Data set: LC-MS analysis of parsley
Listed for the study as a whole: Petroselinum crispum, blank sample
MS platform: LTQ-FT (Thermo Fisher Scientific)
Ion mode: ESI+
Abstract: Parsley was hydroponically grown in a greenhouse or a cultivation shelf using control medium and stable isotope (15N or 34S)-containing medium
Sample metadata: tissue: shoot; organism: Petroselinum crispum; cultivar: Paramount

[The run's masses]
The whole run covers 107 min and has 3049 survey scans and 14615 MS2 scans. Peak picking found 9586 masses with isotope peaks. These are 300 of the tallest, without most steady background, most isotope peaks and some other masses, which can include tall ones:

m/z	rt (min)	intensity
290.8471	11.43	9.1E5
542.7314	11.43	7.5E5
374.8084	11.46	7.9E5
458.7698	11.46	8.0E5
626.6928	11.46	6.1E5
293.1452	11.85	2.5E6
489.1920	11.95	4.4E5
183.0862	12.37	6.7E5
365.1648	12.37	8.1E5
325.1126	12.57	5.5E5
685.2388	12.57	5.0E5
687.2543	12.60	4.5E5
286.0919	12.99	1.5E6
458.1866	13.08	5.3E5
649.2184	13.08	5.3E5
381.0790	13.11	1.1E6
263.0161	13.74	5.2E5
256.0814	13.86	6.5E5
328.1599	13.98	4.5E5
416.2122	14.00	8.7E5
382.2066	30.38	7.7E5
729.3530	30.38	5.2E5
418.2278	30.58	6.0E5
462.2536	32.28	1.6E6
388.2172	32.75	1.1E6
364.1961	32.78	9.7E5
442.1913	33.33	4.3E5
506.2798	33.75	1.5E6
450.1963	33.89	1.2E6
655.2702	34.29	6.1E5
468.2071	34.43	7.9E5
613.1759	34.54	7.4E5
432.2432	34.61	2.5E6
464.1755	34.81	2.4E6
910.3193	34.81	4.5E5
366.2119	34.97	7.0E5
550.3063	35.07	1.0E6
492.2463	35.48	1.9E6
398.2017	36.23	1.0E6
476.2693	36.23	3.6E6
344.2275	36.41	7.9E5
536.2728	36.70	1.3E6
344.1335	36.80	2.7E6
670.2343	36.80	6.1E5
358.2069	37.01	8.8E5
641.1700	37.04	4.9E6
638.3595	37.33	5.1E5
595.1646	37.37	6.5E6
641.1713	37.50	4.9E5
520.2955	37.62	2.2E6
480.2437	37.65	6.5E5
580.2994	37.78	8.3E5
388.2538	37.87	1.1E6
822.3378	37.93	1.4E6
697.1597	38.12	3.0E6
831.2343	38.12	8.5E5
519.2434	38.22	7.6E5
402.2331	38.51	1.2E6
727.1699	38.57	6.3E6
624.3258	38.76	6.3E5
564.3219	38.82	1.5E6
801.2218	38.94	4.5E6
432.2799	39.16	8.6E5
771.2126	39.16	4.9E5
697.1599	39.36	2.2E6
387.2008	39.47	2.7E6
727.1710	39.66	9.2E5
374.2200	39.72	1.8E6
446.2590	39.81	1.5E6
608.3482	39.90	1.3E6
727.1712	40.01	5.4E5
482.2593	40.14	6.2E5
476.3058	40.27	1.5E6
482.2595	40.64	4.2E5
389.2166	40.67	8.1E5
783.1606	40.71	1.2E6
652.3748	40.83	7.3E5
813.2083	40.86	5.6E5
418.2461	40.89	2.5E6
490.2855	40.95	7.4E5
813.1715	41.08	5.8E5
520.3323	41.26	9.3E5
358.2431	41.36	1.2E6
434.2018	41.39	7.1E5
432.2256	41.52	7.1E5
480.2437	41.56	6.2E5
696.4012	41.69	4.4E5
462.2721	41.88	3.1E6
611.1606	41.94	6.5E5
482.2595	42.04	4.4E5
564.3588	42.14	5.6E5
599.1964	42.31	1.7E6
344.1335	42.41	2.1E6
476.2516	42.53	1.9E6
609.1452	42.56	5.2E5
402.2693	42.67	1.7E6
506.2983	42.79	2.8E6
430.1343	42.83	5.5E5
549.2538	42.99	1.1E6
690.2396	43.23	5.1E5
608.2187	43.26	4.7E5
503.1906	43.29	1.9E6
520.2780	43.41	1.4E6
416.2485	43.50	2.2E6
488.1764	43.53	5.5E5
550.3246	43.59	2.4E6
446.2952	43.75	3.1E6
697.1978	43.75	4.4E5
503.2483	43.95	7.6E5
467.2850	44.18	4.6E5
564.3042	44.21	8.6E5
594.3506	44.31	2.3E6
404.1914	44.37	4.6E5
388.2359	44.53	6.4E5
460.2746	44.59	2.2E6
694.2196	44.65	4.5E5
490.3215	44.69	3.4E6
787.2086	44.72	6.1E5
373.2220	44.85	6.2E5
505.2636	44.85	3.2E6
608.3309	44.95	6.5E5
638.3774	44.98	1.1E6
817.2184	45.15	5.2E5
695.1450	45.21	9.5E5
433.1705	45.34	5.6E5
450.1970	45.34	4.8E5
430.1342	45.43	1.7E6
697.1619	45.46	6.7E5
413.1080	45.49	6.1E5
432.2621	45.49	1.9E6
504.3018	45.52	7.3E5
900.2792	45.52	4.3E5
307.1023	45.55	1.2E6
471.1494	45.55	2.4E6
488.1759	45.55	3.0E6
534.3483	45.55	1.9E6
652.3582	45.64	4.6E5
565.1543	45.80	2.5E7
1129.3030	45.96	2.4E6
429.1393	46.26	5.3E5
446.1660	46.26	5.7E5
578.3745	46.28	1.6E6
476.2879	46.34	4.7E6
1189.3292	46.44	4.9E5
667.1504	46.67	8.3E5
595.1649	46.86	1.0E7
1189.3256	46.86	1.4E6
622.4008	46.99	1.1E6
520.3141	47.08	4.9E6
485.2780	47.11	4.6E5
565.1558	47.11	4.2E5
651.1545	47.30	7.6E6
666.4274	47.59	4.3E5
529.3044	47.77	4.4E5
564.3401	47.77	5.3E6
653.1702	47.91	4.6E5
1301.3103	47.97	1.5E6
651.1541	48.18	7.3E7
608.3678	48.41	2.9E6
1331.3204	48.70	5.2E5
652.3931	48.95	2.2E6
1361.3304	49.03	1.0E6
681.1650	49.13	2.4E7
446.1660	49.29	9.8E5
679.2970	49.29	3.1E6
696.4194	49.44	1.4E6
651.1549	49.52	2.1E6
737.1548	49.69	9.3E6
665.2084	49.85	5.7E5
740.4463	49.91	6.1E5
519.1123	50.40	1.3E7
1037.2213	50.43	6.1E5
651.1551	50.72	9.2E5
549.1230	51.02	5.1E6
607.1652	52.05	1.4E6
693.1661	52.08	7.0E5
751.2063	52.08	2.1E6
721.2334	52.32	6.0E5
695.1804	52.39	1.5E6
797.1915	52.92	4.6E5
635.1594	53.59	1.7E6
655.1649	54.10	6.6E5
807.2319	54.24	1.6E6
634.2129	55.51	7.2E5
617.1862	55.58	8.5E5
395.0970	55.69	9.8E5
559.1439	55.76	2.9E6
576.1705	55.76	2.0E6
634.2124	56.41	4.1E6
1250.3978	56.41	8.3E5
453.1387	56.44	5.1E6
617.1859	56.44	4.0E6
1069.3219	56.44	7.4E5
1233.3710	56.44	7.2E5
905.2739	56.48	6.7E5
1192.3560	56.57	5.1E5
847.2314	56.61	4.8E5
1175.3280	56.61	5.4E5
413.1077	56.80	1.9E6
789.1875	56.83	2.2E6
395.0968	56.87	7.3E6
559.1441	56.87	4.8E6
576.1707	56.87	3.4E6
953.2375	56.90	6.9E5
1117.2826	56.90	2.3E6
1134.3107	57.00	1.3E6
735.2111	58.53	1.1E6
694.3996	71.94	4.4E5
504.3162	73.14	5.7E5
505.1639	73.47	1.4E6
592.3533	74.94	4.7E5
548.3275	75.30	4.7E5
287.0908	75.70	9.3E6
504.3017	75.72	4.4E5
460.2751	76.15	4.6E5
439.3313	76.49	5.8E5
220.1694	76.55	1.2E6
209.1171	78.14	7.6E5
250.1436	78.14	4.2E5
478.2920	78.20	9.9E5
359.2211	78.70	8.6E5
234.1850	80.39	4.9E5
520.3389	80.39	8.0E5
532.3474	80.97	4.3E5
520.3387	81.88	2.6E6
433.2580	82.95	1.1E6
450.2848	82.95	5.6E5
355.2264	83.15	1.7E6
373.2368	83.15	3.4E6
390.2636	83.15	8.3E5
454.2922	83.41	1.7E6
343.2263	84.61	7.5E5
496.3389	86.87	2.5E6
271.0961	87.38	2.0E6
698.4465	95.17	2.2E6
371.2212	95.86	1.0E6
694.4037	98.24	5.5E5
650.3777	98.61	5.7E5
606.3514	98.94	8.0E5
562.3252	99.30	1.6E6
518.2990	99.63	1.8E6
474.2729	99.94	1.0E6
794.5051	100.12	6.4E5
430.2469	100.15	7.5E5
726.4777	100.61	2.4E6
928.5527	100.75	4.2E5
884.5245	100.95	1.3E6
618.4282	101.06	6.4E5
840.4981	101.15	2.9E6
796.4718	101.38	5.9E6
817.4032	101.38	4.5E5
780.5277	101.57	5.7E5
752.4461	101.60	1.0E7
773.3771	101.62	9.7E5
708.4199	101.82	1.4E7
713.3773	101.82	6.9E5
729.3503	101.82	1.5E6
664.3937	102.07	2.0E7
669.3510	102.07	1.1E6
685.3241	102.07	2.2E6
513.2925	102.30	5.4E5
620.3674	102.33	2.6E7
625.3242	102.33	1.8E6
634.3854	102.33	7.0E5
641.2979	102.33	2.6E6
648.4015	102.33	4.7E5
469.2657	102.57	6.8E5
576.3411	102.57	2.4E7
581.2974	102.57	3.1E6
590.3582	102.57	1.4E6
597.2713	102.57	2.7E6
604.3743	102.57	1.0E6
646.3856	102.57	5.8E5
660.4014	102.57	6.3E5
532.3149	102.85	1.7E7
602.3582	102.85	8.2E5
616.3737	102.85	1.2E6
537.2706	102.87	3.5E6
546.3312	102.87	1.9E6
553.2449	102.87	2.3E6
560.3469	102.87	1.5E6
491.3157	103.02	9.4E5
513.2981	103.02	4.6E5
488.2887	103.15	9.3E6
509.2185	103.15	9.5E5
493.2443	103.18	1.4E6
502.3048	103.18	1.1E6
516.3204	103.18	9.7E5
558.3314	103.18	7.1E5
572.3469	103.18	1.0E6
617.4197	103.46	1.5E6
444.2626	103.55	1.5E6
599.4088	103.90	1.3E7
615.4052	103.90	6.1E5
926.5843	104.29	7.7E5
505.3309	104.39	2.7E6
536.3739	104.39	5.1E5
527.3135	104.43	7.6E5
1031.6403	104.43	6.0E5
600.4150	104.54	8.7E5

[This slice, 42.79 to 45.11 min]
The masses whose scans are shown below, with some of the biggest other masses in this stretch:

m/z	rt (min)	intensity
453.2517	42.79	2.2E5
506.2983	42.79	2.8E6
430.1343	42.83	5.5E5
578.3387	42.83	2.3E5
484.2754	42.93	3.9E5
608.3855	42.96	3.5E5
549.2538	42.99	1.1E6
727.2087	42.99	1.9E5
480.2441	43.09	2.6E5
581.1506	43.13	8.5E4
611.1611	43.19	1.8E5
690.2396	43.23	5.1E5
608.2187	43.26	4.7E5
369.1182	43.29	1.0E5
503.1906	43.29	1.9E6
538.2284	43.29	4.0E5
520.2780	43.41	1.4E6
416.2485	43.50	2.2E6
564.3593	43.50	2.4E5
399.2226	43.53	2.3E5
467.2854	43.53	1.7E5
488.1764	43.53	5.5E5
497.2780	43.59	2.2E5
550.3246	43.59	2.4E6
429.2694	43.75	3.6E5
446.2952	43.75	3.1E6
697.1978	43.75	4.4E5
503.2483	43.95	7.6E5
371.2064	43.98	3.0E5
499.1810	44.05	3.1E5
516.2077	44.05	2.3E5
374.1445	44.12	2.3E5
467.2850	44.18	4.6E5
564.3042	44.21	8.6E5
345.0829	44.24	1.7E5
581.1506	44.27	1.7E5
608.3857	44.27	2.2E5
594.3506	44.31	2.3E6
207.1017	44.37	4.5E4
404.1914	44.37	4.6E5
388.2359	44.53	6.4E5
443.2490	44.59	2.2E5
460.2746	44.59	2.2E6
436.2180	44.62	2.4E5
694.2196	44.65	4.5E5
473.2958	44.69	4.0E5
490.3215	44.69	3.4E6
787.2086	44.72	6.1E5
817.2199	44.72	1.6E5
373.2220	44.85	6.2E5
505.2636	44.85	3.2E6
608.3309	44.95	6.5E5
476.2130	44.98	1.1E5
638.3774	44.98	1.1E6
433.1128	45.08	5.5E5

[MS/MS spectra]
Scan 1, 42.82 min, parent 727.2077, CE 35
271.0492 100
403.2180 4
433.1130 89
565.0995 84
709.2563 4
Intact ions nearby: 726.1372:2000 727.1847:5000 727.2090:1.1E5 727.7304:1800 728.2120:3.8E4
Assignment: Ion formula probably C32H39O19+. This scan alone may not settle the call.

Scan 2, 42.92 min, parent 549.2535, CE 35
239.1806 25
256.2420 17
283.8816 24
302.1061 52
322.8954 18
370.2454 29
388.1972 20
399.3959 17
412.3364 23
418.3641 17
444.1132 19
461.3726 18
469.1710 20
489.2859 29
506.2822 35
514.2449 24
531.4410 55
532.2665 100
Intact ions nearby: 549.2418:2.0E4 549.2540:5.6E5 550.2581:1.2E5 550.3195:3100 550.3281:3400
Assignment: Composition C25H41O13+; not identified further. This scan alone may not settle the call. Some main peaks are unassigned, so the spectrum may be mixed.

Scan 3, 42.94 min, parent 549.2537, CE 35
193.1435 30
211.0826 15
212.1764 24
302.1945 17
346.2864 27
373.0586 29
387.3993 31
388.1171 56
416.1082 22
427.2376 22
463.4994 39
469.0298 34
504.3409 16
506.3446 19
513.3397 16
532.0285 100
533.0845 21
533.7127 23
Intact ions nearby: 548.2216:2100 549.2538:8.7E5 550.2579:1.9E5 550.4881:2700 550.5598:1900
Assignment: Composition C25H41O13+; not identified further. This scan alone may not settle the call. Some main peaks are unassigned, so the spectrum may be mixed.

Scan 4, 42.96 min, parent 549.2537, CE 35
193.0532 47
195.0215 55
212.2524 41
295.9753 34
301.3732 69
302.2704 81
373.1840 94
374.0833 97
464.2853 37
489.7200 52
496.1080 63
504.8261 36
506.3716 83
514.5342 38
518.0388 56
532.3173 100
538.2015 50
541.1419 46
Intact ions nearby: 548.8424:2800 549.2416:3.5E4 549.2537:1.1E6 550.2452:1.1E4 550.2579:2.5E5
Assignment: Composition C25H41O13+; not identified further. This scan alone may not settle the call. Some main peaks are unassigned, so the spectrum may be mixed.

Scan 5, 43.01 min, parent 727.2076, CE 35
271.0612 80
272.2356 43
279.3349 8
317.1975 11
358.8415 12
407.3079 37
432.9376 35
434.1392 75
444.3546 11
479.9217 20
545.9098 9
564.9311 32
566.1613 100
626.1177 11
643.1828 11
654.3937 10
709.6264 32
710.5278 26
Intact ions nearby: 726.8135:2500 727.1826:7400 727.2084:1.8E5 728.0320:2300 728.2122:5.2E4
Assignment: Ion formula probably C32H39O19+.

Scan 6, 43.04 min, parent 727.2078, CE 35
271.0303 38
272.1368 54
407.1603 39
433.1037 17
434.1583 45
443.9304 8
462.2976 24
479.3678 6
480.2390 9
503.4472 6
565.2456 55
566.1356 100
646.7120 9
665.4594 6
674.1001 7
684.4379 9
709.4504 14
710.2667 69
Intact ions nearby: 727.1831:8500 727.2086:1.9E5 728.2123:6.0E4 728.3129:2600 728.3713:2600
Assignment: Ion formula probably C32H39O19+. This scan alone may not settle the call. Some main peaks are unassigned, so the spectrum may be mixed.

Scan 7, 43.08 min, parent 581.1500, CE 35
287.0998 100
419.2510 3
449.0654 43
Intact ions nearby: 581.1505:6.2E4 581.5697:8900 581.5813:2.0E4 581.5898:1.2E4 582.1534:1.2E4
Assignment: Composition C26H29O15+; not identified further. This scan alone may not settle the call.

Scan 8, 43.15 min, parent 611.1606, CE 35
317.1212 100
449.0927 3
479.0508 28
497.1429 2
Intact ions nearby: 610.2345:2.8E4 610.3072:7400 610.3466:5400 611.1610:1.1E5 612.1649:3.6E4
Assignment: Composition C27H31O16+; not identified further. This scan alone may not settle the call.

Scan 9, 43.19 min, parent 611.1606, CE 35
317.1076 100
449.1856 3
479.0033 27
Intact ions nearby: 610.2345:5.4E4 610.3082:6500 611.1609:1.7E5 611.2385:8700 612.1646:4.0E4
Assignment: Composition C27H31O16+; not identified further. Confidence 0.94.
Annotated peaks:
m/z 317.1076 C10H21O11+

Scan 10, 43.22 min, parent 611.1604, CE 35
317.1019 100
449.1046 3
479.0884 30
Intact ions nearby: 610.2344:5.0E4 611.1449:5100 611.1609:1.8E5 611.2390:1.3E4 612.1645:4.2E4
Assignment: Composition C27H31O16+; not identified further. Confidence 1.00.
Annotated peaks:
m/z 317.1019 C17H17O6+

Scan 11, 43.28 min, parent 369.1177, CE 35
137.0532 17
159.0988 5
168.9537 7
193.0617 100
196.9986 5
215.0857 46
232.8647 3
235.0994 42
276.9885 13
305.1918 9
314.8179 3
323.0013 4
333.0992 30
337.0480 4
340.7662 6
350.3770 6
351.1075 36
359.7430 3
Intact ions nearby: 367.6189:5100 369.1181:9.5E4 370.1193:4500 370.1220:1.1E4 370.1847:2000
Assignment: Neutral losses: H2O to 351.1075.

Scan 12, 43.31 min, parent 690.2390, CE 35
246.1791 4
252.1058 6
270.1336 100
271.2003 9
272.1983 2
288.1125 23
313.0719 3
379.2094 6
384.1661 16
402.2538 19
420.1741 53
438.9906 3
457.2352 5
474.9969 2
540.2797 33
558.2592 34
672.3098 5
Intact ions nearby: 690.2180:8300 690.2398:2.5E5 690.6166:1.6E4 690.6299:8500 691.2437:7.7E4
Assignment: Composition C33H40NO15+; not identified further. This scan alone may not settle the call.

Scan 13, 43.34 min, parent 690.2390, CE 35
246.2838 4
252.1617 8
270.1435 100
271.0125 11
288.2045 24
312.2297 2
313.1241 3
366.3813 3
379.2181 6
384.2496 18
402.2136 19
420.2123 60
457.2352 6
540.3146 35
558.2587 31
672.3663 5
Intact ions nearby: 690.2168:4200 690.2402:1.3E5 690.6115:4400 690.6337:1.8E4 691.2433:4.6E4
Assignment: Composition C33H40NO15+; not identified further. This scan alone may not settle the call.

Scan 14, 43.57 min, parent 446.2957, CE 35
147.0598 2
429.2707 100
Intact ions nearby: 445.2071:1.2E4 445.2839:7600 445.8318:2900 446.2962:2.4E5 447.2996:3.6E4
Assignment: Formula C26H37F2N3O ([M+H]+), rings plus double bonds: 9. No structure assigned.
Annotated peaks:
m/z 429.2707 C26H35F2N2O+ loss of NH3

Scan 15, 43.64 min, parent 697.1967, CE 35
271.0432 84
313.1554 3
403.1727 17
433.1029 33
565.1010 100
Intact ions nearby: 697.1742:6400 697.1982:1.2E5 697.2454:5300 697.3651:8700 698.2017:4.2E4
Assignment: Composition C31H37O18+; not identified further. This scan alone may not settle the call.

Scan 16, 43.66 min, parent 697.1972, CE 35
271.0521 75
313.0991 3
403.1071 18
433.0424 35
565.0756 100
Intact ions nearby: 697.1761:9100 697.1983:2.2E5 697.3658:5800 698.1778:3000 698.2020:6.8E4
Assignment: Composition C31H37O18+; not identified further. This scan alone may not settle the call.

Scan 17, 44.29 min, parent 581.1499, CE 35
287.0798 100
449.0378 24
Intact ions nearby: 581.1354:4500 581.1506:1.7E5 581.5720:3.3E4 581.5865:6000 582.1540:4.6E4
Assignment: Composition C26H29O15+; not identified further. This scan alone may not settle the call. Some main peaks are unassigned, so the spectrum may be mixed.

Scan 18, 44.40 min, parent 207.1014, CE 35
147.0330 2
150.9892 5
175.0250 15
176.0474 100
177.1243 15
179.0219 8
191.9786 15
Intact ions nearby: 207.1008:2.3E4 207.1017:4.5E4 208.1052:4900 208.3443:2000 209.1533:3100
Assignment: Ion formula probably C12H15O3+.

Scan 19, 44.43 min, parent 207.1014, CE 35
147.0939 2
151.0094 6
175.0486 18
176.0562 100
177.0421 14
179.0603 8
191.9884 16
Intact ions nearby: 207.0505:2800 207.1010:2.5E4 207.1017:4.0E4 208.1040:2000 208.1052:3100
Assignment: Ion formula probably C12H15O3+. This scan alone may not settle the call. Some main peaks are unassigned, so the spectrum may be mixed.

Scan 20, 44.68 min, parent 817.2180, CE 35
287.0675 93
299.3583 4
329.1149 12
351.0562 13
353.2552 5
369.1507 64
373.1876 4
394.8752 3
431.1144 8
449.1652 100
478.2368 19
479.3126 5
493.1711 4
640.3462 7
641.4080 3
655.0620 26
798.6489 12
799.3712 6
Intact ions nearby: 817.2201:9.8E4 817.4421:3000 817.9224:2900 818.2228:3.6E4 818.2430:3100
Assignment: Ion formula probably C38H41O20+. This scan alone may not settle the call.

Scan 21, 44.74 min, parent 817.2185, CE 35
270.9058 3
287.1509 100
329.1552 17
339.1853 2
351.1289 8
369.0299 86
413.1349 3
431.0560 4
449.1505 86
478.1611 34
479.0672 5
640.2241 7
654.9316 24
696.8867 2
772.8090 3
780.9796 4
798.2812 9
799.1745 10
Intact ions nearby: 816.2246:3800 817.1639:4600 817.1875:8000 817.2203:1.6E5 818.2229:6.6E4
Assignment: Ion formula probably C38H41O20+. This scan alone may not settle the call. Confidence 0.76.
Annotated peaks:
m/z 479.0672 C17H19O16+
m/z 478.1611 C27H26O8+•
m/z 449.1505 C15H29O15+
m/z 369.0299 C11H13O14+
m/z 351.1289 C14H23O10+
m/z 329.1552 C23H21O2+

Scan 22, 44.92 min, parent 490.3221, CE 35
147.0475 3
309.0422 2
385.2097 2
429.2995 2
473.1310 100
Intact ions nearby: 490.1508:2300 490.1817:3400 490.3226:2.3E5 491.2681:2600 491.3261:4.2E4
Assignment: Ion formula probably C21H48NO11+. Another ion of the same compound would help confirm this. Some main peaks are unassigned, so the spectrum may be mixed.

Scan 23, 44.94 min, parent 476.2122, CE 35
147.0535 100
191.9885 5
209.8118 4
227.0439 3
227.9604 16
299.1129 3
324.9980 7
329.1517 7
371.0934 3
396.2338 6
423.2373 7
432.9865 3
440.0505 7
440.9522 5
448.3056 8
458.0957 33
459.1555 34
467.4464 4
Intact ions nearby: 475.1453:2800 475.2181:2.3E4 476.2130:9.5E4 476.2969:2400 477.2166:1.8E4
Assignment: Ion formula probably C21H34NO11+. This scan alone may not settle the call. Confidence 0.77.

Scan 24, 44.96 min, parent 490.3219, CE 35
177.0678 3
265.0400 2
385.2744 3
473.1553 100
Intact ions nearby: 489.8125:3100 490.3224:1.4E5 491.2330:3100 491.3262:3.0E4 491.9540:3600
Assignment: Ion formula probably C21H48NO11+. Another ion of the same compound would help confirm this. Some main peaks are unassigned, so the spectrum may be mixed.

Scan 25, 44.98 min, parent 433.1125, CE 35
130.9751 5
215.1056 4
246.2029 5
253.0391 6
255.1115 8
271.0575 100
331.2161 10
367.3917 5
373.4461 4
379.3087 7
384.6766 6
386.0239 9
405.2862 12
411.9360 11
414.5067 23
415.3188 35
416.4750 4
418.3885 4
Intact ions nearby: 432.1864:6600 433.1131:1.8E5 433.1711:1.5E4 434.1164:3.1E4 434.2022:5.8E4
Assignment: Ion formula probably C21H21O10+.

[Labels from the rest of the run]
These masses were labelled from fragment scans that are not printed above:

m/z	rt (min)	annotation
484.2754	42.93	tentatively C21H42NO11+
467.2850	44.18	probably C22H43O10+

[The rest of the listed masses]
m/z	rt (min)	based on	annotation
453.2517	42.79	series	probably a PEG-type polymer or detergent, one of a series 44.026 Da apart in neutral mass
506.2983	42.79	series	probably a PEG-type polymer or detergent, one of a series 44.026 Da apart in neutral mass
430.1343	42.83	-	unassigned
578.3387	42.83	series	probably a PEG-type polymer or detergent, one of a series 44.026 Da apart in neutral mass
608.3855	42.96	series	probably a PEG-type polymer or detergent, one of a series 44.026 Da apart in neutral mass
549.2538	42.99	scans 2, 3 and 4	probably C25H41O13+ (the spectrum may be mixed)
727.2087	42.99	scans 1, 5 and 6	tentatively C32H39O19+
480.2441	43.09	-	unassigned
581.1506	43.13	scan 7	probably C26H29O15+
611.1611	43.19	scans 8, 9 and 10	probably C27H31O16+
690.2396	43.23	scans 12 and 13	probably C33H40NO15+
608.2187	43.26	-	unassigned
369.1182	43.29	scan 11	unassigned
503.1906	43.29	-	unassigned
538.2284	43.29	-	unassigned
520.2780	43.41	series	probably a PEG-type polymer or detergent, one of a series 44.026 Da apart in neutral mass
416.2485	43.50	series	probably a PEG-type polymer or detergent, one of a series 44.026 Da apart in neutral mass
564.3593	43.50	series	probably a PEG-type polymer or detergent, one of a series 44.026 Da apart in neutral mass
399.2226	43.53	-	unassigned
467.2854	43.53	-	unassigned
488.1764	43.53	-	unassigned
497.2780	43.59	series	probably a PEG-type polymer or detergent, one of a series 44.026 Da apart in neutral mass
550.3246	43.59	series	probably a PEG-type polymer or detergent, one of a series 44.026 Da apart in neutral mass
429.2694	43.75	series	probably a PEG-type polymer or detergent, one of a series 44.026 Da apart in neutral mass
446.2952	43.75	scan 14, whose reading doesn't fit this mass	probably a PEG-type polymer or detergent, one of a series 44.026 Da apart in neutral mass
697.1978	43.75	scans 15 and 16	probably C31H37O18+
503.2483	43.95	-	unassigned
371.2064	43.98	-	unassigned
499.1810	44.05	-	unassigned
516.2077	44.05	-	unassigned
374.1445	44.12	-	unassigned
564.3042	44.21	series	probably a PEG-type polymer or detergent, one of a series 44.026 Da apart in neutral mass
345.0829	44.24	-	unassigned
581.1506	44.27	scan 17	probably C26H29O15+ (the spectrum may be mixed)
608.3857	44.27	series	probably a PEG-type polymer or detergent, one of a series 44.026 Da apart in neutral mass
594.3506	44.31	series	probably a PEG-type polymer or detergent, one of a series 44.026 Da apart in neutral mass
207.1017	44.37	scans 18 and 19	tentatively C12H15O3+
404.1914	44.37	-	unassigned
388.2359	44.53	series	probably a PEG-type polymer or detergent, one of a series 44.026 Da apart in neutral mass
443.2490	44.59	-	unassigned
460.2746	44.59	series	probably a PEG-type polymer or detergent, one of a series 44.026 Da apart in neutral mass
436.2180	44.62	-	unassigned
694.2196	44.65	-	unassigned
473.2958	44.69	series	probably a PEG-type polymer or detergent, one of a series 44.026 Da apart in neutral mass
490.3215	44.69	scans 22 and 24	tentatively C21H48NO11+ (the spectrum may be mixed), in a PEG-type series, so probably a contaminant
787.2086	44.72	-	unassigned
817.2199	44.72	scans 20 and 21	tentatively C38H41O20+
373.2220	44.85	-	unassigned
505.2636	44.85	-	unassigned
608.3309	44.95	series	probably a PEG-type polymer or detergent, one of a series 44.026 Da apart in neutral mass
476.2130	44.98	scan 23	tentatively C21H34NO11+
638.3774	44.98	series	probably a PEG-type polymer or detergent, one of a series 44.026 Da apart in neutral mass
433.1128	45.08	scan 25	tentatively C21H21O10+